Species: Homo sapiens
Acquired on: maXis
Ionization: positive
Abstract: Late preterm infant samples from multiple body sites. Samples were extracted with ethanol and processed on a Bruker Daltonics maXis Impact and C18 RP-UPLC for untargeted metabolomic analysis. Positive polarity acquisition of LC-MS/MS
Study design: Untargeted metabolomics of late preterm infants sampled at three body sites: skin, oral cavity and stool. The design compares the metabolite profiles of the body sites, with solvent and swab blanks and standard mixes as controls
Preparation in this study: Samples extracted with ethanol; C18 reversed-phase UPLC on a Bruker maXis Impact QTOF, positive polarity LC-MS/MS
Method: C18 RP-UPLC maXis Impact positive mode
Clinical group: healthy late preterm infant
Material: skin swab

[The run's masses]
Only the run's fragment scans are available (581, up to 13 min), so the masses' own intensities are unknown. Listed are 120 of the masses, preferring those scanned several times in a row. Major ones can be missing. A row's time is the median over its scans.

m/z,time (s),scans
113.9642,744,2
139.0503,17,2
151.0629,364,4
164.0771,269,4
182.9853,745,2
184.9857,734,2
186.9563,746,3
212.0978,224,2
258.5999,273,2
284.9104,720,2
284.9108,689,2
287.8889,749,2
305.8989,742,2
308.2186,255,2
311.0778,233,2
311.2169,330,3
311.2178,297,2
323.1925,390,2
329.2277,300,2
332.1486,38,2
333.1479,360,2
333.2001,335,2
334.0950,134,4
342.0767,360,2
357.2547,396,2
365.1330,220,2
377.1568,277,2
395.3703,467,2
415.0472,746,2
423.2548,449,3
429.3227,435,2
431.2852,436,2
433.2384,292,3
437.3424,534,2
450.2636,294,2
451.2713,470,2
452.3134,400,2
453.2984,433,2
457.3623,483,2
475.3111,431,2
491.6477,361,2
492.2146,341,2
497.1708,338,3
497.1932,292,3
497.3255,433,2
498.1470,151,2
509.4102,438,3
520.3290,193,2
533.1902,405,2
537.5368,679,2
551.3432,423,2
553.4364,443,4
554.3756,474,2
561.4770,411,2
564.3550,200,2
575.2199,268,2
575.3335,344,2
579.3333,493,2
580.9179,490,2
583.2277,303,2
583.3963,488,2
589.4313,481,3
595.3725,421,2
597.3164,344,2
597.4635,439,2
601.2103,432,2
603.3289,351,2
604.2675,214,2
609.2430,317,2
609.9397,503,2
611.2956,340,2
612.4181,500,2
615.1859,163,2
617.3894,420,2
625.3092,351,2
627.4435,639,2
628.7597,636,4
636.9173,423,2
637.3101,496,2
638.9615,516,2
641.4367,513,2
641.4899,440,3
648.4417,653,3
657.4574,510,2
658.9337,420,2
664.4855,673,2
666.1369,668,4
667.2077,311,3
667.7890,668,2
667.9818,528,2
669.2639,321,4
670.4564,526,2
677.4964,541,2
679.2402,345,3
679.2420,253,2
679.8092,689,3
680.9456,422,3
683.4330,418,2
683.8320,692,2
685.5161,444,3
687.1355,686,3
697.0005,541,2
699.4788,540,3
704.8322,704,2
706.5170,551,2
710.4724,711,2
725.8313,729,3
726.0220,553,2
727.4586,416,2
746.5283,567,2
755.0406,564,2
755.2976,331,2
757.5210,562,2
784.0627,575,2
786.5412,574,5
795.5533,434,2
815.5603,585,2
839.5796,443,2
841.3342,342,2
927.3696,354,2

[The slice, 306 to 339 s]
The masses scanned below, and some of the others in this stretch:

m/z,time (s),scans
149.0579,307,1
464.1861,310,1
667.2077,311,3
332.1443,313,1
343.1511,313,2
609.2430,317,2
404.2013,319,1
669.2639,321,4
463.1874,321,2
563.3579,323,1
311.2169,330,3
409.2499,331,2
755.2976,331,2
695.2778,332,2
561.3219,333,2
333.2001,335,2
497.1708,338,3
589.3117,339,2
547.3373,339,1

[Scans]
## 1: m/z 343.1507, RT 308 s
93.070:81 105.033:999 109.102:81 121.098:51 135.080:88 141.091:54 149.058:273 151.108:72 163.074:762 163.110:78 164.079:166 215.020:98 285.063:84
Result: Tentatively Di(propylene glycol) dibenzoate, CC(COCC(C)OC(=O)c1ccccc1)OC(=O)c1ccccc1 or a related isomer (C20H22O5, [M+H]+). A better scan would help confirm this. Estimated probability 0.60.
Structure candidates for C20H22O5 [M+H]+, most likely first: 0.27 Di(propylene glycol) dibenzoate, CC(COCC(C)OC(=O)c1ccccc1)OC(=O)c1ccccc1 | 0.16 2-(2-benzoyloxypropoxy)propyl benzoate, CC(COC(=O)c1ccccc1)OCC(C)OC(=O)c1ccccc1 | 0.10 3-(3-benzoyloxypropoxy)propyl benzoate, O=C(OCCCOCCCOC(=O)c1ccccc1)c1ccccc1 | 0.03 3-(2-benzoyloxypropoxy)propyl benzoate, CC(COCCCOC(=O)c1ccccc1)OC(=O)c1ccccc1 | 0.44 other

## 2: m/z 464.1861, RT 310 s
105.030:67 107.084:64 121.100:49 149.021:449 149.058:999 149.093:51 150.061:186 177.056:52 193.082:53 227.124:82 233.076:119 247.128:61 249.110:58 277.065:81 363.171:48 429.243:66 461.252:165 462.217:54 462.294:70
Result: Best ion formula, uncertain: C23H30NO9+. A better scan would help confirm this. Much of the strong signal is not assigned to this ion.

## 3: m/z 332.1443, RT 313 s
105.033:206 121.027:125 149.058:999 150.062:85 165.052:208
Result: Candidate ion formulas, none certain: C13H22N3O7+ 0.09. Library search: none.

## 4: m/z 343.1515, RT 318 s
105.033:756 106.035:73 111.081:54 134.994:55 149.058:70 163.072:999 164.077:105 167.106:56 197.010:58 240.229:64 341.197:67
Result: Ion formula C20H23O5+; adduct and structure open. A better scan would help confirm this. Much of the strong signal is not assigned to this ion.

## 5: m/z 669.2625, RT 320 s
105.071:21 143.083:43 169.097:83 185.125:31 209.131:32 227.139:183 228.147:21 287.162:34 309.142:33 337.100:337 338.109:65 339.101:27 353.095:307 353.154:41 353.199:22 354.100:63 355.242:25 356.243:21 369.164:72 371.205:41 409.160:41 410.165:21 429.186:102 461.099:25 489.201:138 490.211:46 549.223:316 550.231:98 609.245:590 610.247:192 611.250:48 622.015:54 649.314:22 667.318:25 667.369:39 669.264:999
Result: Precursor loses C2H4O2 to 609.245, C6H12O6 to 489.201. No confident formula. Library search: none.

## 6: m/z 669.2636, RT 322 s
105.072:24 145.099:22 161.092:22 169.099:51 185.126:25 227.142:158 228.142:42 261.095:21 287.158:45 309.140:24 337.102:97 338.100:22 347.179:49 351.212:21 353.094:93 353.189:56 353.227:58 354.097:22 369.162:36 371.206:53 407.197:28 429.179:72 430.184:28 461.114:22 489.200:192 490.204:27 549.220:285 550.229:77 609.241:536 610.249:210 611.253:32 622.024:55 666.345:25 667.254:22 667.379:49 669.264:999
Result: Precursor loses C2H4O2 to 609.241, C6H12O6 to 489.200. No confident formula. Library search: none.

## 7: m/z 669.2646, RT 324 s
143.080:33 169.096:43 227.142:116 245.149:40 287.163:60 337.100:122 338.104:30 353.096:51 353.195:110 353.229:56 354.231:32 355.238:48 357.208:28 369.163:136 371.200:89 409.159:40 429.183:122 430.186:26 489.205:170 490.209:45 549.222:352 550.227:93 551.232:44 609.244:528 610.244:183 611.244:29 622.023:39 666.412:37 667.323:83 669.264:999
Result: Precursor loses C2H4O2 to 609.244, C6H12O6 to 489.205. No confident formula. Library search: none.

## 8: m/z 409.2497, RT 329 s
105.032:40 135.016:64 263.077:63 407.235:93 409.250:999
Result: Best ion formula, uncertain: C25H33N2O3+.

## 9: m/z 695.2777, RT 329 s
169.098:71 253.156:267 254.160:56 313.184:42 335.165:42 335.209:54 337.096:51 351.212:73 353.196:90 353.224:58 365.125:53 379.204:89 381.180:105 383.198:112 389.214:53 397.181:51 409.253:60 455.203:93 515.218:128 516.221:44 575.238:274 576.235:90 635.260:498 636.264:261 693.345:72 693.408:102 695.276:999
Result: Precursor loses C2H4O2 to 635.260, C6H12O6 to 515.218. No confident formula. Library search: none.

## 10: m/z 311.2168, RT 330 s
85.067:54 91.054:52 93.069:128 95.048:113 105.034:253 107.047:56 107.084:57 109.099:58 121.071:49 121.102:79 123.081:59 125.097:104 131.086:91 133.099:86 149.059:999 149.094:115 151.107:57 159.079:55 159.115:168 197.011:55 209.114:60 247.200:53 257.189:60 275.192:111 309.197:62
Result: Small ions: 151.107 C5H15N2O3+, 121.102 C9H13+, 85.067 C5H9O+. No confident formula. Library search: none.

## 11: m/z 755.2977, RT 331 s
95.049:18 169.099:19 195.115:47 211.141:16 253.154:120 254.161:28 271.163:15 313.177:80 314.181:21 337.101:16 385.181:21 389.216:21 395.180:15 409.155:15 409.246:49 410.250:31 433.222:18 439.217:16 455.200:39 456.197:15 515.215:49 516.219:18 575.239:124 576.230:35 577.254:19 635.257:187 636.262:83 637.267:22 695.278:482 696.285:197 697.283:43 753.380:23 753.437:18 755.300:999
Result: Precursor loses C2H4O2 to 695.278, C6H12O6 to 575.239. No confident formula. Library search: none.

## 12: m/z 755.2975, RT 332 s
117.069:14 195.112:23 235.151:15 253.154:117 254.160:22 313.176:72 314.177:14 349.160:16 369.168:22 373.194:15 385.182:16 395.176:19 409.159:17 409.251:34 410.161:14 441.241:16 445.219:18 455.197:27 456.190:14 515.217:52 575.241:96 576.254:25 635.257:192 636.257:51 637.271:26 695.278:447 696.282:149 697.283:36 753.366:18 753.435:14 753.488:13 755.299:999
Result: Precursor loses C2H4O2 to 695.278, C6H12O6 to 575.241. No confident formula. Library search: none.

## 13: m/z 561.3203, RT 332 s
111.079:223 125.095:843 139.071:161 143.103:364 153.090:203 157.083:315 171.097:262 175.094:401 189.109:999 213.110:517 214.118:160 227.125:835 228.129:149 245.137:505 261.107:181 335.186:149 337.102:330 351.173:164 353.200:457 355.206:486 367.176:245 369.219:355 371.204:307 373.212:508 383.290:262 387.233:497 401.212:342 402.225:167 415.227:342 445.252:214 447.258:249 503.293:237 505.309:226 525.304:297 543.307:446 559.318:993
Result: Precursor loses H2O to 543.307, 2 H2O to 525.304. No confident formula. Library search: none.

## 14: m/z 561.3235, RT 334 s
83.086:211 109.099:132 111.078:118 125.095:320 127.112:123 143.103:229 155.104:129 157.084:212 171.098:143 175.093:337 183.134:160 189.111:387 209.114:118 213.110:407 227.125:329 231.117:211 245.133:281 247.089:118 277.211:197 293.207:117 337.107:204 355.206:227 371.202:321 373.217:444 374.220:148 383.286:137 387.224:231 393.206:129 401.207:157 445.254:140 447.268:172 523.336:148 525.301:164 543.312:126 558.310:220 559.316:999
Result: Precursor loses H2O to 543.312, 2 H2O to 525.301. Ion formula C28H49O11+; adduct and structure open. A better scan would help confirm this.

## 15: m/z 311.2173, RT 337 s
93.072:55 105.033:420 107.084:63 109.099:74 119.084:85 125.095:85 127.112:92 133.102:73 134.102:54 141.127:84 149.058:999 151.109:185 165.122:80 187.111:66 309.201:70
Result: Small ions: 165.122 C6H17N2O3+, 93.072 C7H9+. No confident formula. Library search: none.

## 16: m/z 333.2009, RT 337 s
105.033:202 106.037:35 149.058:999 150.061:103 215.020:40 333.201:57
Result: Best ion formula, uncertain: C18H30NaO4+. This ion alone may not settle the call. Estimated probability 0.68.

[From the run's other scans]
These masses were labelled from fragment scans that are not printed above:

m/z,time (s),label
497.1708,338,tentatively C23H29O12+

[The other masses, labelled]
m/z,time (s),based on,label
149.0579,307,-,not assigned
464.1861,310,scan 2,tentatively C23H30NO9+ (the spectrum may be mixed)
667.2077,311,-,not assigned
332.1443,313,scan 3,not assigned
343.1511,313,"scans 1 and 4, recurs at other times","tentatively Di(propylene glycol) dibenzoate or an isomer, C20H22O5 [M+H]+, usually a lab contaminant (perhaps background, or a peak's tail)"
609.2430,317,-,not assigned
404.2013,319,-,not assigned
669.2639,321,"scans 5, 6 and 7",not assigned
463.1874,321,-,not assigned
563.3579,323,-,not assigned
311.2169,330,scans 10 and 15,not assigned
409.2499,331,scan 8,tentatively C25H33N2O3+
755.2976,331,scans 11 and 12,not assigned
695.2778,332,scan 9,not assigned
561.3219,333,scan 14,probably C28H49O11+
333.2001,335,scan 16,tentatively C18H30NaO4+
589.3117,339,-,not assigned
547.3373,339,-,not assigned